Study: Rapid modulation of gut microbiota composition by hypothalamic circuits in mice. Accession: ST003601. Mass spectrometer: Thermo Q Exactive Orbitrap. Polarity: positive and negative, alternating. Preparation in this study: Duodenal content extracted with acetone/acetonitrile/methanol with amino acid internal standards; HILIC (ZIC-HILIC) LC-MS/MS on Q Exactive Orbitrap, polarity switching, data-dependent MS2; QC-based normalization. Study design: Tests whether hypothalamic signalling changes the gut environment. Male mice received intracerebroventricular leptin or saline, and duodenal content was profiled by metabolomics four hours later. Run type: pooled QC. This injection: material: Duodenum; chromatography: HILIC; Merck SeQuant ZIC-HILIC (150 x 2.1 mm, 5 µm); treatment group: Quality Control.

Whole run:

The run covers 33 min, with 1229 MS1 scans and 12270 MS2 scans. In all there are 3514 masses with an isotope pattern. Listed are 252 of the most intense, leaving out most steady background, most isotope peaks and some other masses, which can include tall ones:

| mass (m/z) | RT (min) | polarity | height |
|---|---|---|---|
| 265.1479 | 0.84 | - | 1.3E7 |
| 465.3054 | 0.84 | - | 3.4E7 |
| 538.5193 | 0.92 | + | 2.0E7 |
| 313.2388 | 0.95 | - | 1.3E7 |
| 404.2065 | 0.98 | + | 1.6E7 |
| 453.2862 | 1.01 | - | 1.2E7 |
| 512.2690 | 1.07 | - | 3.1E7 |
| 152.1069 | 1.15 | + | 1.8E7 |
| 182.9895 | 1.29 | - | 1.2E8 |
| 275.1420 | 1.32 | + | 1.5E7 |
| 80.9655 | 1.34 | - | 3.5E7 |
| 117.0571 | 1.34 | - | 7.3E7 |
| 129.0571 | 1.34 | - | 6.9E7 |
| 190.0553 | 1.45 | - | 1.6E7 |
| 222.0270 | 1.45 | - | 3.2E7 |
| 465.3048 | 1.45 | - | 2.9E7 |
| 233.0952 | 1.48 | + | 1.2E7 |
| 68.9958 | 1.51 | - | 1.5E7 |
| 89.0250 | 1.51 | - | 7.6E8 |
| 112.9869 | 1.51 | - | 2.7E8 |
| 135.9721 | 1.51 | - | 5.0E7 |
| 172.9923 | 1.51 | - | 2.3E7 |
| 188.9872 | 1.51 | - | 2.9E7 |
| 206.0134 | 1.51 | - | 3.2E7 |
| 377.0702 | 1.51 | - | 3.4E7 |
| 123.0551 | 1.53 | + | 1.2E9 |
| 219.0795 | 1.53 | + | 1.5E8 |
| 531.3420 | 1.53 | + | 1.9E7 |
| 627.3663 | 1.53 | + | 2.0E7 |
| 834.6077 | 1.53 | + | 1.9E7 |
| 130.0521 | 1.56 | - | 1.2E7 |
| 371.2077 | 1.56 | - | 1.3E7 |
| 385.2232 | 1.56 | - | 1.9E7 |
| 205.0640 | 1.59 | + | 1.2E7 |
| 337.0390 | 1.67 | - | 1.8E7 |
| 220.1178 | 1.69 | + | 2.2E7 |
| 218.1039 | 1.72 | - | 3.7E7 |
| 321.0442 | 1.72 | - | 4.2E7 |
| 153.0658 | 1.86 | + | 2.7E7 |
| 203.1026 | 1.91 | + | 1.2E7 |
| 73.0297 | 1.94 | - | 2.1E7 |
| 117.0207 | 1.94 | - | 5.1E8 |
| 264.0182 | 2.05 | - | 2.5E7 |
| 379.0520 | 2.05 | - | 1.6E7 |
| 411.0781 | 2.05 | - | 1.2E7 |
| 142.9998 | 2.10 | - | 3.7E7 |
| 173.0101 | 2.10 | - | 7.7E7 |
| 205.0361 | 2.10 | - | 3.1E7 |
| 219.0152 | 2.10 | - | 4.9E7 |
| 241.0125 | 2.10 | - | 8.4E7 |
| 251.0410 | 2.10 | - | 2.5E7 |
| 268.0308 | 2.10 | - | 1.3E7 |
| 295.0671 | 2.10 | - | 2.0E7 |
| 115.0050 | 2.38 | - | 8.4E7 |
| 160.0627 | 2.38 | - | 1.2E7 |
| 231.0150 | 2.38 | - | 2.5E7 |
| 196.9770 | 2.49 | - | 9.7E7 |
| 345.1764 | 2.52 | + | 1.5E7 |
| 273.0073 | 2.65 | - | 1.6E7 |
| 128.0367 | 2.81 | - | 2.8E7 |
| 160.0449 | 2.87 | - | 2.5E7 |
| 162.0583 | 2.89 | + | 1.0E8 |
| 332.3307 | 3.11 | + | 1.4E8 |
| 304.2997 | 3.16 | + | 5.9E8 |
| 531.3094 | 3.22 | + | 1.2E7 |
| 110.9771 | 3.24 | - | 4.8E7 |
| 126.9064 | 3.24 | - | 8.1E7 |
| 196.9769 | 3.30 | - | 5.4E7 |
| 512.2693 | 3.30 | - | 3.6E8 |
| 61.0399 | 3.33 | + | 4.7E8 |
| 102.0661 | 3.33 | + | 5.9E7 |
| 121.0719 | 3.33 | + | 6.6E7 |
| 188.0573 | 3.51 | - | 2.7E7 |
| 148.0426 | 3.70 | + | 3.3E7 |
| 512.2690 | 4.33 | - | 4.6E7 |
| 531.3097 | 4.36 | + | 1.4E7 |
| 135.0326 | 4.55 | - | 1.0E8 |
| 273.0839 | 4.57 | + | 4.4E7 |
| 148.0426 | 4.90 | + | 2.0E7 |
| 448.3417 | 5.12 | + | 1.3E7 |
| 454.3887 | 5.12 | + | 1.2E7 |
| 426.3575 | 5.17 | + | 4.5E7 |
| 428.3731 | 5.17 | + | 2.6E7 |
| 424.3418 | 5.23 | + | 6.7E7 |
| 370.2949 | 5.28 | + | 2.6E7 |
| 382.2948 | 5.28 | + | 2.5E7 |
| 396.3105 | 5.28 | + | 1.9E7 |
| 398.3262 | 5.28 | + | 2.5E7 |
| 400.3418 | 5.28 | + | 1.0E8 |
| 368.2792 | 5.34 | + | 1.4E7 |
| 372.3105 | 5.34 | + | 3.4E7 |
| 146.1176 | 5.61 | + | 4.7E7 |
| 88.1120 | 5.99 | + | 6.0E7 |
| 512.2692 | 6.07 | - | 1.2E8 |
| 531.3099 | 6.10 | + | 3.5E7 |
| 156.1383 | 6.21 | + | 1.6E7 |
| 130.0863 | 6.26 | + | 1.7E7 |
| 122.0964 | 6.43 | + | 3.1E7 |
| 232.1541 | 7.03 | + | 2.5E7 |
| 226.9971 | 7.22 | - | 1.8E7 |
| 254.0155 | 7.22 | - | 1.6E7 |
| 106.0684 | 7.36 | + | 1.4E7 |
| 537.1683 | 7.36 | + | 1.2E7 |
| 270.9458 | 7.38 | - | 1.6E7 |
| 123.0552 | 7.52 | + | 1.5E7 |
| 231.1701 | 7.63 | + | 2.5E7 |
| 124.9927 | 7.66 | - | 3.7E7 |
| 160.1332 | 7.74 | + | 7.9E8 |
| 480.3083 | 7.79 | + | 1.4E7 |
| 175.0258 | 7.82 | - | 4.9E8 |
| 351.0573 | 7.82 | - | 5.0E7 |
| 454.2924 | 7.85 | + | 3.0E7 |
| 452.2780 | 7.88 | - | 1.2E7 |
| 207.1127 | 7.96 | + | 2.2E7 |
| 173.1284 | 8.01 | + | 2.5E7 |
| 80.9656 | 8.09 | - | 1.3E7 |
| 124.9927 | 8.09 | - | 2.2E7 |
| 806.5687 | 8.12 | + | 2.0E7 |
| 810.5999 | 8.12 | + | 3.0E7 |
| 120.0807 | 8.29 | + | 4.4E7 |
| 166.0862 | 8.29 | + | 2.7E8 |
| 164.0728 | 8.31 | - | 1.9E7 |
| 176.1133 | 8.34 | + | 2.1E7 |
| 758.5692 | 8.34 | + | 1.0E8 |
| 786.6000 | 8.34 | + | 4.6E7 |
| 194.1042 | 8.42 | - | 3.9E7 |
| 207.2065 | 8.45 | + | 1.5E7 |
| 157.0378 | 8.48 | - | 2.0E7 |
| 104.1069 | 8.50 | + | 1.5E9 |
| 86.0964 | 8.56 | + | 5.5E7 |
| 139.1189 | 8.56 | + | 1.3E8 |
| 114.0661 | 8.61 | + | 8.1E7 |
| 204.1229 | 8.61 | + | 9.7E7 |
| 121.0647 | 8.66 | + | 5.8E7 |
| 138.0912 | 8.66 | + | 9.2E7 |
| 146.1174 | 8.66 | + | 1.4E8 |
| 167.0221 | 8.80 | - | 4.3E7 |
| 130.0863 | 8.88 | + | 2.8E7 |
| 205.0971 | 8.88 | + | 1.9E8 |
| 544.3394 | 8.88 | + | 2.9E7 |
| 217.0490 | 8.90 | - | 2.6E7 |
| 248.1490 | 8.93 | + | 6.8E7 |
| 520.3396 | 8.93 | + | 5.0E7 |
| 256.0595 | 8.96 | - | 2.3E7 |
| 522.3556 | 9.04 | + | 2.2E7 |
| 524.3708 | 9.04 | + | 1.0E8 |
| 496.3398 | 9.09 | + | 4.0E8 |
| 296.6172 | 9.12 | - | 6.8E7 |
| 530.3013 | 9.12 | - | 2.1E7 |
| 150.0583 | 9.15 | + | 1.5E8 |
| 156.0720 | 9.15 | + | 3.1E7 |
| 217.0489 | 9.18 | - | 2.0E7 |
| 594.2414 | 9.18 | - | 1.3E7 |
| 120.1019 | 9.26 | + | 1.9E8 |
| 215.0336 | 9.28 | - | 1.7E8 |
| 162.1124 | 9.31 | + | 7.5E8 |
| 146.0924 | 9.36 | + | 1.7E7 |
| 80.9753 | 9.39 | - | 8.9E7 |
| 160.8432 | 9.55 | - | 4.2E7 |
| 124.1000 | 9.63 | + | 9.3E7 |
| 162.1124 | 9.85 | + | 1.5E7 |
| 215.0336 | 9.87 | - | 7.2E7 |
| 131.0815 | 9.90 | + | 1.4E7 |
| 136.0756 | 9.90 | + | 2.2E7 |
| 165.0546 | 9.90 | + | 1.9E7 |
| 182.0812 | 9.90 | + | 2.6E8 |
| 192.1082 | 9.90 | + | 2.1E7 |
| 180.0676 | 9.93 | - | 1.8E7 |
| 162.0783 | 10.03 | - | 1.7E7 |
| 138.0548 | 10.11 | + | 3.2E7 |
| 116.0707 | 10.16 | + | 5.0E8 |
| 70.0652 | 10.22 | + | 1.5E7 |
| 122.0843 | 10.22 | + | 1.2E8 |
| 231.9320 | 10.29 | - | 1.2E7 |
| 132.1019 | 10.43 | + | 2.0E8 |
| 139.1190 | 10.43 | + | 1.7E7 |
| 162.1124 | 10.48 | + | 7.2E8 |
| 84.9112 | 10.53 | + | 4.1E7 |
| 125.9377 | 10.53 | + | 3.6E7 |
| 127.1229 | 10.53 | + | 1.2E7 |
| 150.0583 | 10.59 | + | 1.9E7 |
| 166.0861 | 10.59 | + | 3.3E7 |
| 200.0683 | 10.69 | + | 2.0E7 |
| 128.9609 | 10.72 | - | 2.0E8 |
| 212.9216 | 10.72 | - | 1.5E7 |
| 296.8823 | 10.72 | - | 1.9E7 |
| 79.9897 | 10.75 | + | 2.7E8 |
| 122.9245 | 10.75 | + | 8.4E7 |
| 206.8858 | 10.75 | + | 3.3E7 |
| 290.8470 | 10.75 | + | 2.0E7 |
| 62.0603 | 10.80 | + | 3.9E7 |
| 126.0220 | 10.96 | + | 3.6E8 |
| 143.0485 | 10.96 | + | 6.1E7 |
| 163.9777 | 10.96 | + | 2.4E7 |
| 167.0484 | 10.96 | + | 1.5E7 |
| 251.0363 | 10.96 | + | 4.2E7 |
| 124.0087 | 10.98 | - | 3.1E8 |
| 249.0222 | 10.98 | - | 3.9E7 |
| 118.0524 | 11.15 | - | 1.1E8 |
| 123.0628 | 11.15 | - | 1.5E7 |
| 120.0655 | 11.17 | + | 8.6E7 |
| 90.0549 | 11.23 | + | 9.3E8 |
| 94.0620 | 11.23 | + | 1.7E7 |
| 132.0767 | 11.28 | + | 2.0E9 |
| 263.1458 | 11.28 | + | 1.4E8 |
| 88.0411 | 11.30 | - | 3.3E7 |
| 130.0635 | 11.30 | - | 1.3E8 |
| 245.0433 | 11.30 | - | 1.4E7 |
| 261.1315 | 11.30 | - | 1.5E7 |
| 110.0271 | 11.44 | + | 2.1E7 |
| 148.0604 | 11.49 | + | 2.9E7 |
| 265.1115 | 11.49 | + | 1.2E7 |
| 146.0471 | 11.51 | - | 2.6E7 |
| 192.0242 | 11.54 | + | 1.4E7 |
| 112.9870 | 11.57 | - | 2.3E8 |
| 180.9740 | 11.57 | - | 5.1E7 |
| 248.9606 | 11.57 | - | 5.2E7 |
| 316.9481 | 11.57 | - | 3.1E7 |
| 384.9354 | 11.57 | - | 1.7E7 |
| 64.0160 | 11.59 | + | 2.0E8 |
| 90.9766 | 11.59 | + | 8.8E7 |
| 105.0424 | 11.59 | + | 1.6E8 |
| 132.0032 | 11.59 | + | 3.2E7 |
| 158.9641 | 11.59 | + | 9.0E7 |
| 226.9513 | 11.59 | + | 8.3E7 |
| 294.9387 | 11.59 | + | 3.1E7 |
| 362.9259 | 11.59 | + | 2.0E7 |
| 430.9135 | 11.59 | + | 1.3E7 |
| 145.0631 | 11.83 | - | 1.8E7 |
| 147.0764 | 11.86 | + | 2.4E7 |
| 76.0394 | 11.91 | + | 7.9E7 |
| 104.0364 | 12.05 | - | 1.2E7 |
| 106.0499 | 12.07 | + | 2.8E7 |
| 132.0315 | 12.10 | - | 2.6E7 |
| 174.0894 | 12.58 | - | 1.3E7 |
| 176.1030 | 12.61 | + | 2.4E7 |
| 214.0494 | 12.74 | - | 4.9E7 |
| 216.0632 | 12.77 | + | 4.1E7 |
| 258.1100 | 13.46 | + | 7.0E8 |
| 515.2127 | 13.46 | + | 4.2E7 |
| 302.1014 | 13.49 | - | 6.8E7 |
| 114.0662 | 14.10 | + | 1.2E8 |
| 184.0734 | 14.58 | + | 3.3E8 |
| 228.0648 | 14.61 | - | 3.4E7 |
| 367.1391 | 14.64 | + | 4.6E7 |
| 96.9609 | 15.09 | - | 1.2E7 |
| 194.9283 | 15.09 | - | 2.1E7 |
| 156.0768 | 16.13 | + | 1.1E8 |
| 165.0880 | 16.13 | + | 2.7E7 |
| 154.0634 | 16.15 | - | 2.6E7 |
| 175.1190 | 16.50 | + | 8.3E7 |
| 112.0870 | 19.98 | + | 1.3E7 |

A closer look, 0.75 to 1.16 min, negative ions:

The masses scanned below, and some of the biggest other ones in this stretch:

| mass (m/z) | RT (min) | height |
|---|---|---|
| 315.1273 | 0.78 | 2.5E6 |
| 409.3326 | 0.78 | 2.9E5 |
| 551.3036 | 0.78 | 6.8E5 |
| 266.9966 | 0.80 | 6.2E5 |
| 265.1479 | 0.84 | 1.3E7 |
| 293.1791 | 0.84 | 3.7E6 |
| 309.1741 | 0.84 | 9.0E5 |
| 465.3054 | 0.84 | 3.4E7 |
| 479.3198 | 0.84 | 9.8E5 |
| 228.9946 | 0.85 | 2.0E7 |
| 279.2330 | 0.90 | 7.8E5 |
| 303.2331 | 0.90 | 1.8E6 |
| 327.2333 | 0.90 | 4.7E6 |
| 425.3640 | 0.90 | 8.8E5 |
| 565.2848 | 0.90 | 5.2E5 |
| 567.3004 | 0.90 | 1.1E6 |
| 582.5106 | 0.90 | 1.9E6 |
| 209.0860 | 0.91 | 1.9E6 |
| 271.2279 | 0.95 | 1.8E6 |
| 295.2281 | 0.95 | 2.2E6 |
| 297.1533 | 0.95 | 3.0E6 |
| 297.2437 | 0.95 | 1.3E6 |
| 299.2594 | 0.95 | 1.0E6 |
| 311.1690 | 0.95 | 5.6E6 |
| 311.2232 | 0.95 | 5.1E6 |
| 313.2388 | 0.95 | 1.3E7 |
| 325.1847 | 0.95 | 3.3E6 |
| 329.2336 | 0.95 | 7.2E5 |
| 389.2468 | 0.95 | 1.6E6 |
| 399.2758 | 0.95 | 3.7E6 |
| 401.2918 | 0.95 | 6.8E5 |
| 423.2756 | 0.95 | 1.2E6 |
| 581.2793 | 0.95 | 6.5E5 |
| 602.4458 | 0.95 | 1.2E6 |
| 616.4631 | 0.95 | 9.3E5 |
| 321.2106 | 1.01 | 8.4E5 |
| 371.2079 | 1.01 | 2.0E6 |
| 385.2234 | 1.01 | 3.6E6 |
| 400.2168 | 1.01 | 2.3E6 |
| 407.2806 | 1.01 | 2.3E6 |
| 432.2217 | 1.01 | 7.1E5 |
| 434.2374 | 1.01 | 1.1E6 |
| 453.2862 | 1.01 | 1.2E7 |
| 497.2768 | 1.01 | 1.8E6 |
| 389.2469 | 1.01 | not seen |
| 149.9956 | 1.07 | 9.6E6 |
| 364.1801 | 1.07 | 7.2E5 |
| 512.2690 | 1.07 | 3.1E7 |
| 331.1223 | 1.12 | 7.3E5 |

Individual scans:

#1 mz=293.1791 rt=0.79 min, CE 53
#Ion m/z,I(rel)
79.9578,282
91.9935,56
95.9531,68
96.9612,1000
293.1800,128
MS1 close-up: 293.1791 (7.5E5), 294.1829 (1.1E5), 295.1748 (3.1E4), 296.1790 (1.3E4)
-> Composition C14H29O4S-; not identified further. This scan alone may not settle the call.

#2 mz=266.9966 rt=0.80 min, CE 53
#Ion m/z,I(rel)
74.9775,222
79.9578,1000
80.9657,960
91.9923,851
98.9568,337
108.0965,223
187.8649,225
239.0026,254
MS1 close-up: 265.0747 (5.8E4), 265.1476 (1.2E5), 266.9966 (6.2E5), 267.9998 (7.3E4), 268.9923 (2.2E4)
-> Likely inorganic or metal-containing ion. This scan alone may not settle the call.

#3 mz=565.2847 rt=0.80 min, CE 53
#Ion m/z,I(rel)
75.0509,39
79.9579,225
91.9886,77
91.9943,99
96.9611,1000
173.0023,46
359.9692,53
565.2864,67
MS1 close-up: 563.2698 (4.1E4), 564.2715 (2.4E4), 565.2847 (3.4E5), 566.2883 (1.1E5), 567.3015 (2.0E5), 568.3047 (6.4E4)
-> Ion formula probably C30H45O8S-.
Annotated peaks: 565.2864 C30H45O8S- precursor; 96.9611 HO4S-

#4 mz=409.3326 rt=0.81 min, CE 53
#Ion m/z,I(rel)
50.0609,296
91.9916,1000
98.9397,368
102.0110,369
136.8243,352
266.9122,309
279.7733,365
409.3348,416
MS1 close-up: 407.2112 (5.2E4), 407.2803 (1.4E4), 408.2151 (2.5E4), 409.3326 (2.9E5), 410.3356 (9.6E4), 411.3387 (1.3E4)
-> Ion formula probably C25H45O4-. This scan alone may not settle the call.

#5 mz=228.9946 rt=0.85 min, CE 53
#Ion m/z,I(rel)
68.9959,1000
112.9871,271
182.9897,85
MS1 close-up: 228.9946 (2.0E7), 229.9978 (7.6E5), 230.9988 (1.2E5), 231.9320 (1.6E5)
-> Ion formula probably C4H3F6O4-.
Annotated peaks: 182.9897 C3HF6O2- (loss of CH2O2); 68.9959 CF3-

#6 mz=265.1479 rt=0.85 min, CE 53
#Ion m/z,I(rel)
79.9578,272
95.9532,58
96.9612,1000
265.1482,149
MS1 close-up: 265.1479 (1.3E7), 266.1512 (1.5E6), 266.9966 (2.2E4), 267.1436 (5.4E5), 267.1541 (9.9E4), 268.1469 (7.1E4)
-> Likely inorganic or metal-containing ion. This scan alone may not settle the call.

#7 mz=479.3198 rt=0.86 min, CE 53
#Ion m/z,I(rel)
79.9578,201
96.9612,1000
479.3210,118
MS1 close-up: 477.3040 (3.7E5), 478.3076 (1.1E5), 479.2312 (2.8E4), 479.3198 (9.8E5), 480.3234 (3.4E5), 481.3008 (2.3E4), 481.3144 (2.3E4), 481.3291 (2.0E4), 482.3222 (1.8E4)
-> Ion C28H47O4S-, likely [M-H]- of C28H48O4S; structure open.
Annotated peaks: 479.3210 C28H47O4S- precursor; 96.9612 HO4S-

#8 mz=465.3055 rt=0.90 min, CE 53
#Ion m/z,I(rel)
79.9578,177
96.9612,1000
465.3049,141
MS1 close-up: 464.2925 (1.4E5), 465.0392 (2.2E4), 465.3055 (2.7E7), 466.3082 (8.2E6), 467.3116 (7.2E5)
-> [M-H]- of C27H46O4S; probably cholesterol sulfate, CC(C)CCCC(C)C1CCC2C3CC=C4CC(OS(=O)(=O)O)CCC4(C)C3CCC12C or a near isomer. Class: Steroids and steroid derivatives. This scan alone may not settle the call.
Annotated peaks: 465.3049 C27H45O4S- precursor; 96.9612 HO4S-
Possible structures for C27H46O4S [M-H]- (probability): cholesterol sulfate, CC(C)CCCC(C)C1CCC2C3CC=C4CC(OS(=O)(=O)O)CCC4(C)C3CCC12C, p=38%; 5a-cholest-7-en-3b-ol sulfate, CC(C)CCCC(C)C1CCC2C3=CCC4CC(OS(=O)(=O)O)CCC4(C)C3CCC21C, p=11%; none of these, p=51%

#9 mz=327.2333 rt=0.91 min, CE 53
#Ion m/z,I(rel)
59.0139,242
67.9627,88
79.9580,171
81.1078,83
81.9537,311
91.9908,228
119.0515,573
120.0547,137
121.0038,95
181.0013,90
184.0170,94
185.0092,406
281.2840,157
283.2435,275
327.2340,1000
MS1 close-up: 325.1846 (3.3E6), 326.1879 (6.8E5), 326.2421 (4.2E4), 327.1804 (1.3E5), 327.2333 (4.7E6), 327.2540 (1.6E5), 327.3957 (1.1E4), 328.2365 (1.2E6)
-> Mass differences fit CO2 to 283.2435. Low-mass fragments fit 59.0139 C2H3O2-.

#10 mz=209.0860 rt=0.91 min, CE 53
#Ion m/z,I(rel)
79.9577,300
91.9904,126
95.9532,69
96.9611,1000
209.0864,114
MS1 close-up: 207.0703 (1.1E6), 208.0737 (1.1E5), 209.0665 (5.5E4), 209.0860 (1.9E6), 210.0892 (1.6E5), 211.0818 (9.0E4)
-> Likely inorganic or metal-containing ion.

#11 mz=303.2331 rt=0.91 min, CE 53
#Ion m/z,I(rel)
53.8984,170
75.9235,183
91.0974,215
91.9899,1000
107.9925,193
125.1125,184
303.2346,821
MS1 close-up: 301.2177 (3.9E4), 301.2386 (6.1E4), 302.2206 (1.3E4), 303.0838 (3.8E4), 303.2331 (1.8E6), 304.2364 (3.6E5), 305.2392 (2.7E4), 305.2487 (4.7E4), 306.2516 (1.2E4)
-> Ion formula probably C20H31O2-.

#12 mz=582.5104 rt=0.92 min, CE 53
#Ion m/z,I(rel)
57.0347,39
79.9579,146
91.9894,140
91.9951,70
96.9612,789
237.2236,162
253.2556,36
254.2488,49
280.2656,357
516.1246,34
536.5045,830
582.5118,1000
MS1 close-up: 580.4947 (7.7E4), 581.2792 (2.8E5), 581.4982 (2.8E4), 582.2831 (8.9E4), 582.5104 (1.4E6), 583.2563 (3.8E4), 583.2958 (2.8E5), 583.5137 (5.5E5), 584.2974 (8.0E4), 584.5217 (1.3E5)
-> Composition C35H68NO5-; not identified further.

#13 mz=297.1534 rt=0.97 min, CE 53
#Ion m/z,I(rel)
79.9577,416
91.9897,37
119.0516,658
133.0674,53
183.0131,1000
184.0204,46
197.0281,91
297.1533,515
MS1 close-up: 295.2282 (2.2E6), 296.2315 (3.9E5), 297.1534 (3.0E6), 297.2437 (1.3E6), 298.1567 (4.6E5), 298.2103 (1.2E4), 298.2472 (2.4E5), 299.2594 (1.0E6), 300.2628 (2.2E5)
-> [M-H]- of C16H26O3S; a weak lead is 4-decan-3-ylbenzenesulfonic acid, CCCCCCCC(CC)c1ccc(S(=O)(=O)O)cc1 or something close to it. Class: Benzene and substituted derivatives.
Annotated peaks: 297.1533 C16H25O3S- precursor; 197.0281 C9H9O3S-; 183.0131 C8H7O3S-
Possible structures for C16H26O3S [M-H]- (probability): 4-decan-3-ylbenzenesulfonic acid, CCCCCCCC(CC)c1ccc(S(=O)(=O)O)cc1, p=26%; 4-decan-5-ylbenzenesulfonic acid, CCCCCC(CCCC)c1ccc(S(=O)(=O)O)cc1, p=13%; C10-LAS, CCCCCCC(CCC)c1ccc(S(=O)(=O)O)cc1, p=10%; 4-decan-2-ylbenzenesulfonic acid, CCCCCCCCC(C)c1ccc(S(=O)(=O)O)cc1, p=9%; none of these, p=42%

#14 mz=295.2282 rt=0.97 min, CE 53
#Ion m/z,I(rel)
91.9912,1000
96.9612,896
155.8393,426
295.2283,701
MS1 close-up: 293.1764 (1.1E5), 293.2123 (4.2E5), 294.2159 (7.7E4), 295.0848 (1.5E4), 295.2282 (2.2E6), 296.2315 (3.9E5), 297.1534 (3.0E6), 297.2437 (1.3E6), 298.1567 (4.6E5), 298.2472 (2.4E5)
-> Ion formula probably C18H31O3-. This scan alone may not settle the call.

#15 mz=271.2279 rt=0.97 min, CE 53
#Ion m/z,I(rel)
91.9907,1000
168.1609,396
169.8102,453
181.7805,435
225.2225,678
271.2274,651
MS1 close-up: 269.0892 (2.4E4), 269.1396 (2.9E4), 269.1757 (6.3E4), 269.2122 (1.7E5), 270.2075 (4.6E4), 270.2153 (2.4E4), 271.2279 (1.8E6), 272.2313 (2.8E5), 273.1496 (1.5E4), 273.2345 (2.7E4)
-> Ion formula probably C16H31O3-.

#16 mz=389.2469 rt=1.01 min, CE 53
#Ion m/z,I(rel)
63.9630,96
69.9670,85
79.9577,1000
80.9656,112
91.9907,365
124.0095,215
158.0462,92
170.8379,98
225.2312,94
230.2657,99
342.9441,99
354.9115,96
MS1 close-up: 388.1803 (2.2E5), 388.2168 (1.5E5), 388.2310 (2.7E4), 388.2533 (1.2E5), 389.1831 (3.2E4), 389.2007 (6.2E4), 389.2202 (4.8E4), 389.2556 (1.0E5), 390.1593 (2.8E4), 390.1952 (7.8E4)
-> Low-mass fragments fit 158.0462 C6H8NO4-. Formula candidates: C19H37N2O4S-, score 0.15.

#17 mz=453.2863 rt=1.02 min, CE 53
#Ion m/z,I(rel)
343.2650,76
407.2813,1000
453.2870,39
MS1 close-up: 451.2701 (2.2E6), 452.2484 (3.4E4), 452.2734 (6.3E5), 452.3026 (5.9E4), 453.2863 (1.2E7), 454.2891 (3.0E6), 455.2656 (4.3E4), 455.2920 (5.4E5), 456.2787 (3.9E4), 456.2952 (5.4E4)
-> Level 2: cholic acid | C24H40O5 | [M+HCOO]- | C(=O)(O)CCC(C)C1CCC2C3C(O)CC4CC(O)CCC4(C)C3CC(O)C12C.
Annotated peaks: 453.2870 C25H41O7- precursor; 407.2813 C24H39O5- (loss of CH2O2); 343.2650 C23H35O2-

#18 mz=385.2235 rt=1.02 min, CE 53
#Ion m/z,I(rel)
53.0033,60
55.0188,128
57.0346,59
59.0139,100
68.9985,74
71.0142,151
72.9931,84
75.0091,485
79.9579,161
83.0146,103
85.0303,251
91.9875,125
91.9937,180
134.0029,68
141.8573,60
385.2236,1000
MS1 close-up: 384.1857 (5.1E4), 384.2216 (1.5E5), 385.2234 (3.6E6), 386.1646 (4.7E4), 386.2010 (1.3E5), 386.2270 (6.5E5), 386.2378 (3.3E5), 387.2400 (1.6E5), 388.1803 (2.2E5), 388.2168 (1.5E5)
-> Ion formula probably C20H33O7-.
Annotated peaks: 385.2236 C20H33O7- precursor; 85.0303 C4H5O2-; 83.0146 C4H3O2-; 75.0091 C2H3O3-; 72.9931 C2HO3-; 71.0142 C3H3O2-; 68.9985 C3HO2-; 59.0139 C2H3O2-; 57.0346 C3H5O-; 55.0188 C3H3O-; 53.0033 C3HO-

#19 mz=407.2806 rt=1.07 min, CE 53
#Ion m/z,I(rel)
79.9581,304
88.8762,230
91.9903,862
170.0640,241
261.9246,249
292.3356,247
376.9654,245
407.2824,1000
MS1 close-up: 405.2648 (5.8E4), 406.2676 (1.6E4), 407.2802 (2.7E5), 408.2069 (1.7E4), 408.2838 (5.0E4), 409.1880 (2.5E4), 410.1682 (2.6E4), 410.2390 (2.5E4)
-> Elutes with scan 17, and together they fit one molecule, C24H40O5, as [M+HCOO]- there and [M-H]- here. So this ion is probably C24H39O5-.

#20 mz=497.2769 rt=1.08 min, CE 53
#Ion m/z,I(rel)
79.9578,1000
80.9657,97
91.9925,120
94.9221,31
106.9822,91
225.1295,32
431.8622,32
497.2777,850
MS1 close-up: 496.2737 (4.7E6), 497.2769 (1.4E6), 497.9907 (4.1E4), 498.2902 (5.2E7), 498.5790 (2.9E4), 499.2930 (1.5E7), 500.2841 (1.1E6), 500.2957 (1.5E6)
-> Ion formula probably C26H41O9-. Another ion of the same compound would help confirm this. Much of the strong signal is not assigned to this ion.

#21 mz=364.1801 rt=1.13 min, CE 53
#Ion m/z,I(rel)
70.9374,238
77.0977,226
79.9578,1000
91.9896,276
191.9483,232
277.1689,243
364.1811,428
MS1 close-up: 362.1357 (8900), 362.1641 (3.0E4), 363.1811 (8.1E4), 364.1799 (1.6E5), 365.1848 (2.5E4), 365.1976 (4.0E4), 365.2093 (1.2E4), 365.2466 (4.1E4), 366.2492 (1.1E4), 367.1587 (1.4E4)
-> Formula candidates: C16H30NO6S-, score 0.09.

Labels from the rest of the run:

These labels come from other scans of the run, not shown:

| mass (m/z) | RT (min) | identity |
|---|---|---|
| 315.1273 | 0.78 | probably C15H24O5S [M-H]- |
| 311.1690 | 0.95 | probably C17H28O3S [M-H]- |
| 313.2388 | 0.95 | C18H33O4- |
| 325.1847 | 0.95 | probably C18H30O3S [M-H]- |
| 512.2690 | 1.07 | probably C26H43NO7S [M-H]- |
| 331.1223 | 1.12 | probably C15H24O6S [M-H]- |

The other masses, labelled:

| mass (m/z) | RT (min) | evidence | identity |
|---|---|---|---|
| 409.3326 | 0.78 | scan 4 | tentatively C25H45O4- |
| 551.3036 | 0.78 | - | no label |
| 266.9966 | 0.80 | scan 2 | probably an inorganic or metal-containing ion |
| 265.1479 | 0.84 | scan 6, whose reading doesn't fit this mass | no label |
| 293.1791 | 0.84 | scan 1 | probably C14H29O4S- |
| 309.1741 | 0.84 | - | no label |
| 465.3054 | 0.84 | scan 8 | likely cholesterol sulfate or an isomer, C27H46O4S [M-H]- |
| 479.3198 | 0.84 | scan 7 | probably C28H48O4S [M-H]- |
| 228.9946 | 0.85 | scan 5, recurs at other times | tentatively C4H3F6O4- (perhaps background, or a peak's tail) |
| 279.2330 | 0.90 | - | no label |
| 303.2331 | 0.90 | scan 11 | tentatively C20H31O2- |
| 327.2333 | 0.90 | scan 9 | no label |
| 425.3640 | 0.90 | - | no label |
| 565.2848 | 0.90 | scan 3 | tentatively C30H45O8S- |
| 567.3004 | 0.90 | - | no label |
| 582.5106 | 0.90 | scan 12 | probably C35H68NO5- |
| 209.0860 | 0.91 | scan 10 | probably an inorganic or metal-containing ion |
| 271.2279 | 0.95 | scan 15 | tentatively C16H31O3- |
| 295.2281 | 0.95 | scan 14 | tentatively C18H31O3- |
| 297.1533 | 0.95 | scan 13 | tentatively 4-decan-3-ylbenzenesulfonic acid or an isomer, C16H26O3S [M-H]-, usually a lab contaminant |
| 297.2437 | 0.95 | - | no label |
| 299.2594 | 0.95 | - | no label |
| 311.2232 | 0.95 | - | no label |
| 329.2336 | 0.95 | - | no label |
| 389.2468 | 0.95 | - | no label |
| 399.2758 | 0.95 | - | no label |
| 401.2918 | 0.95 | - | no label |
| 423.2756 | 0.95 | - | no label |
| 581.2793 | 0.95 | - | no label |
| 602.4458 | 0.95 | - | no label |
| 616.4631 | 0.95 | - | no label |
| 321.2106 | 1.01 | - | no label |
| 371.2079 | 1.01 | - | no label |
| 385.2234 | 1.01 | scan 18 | tentatively C20H33O7- |
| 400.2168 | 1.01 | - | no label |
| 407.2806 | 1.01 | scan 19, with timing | probably [M-H]- of the molecule that gives 453.2862 (putatively cholic acid) |
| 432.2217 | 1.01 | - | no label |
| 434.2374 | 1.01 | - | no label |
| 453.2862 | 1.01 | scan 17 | putatively cholic acid, C24H40O5 [M+HCOO]- |
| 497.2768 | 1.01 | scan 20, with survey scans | probably an isotope peak of 496.2736, and not the ion that its scan alone suggests |
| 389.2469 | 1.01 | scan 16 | no label |
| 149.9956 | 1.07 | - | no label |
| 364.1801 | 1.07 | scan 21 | no label |

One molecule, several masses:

- At 1.01 min, 2 masses probably come from one molecule, putatively cholic acid (C24H40O5): 453.2862 [M+HCOO]- and 407.2806 [M-H]-.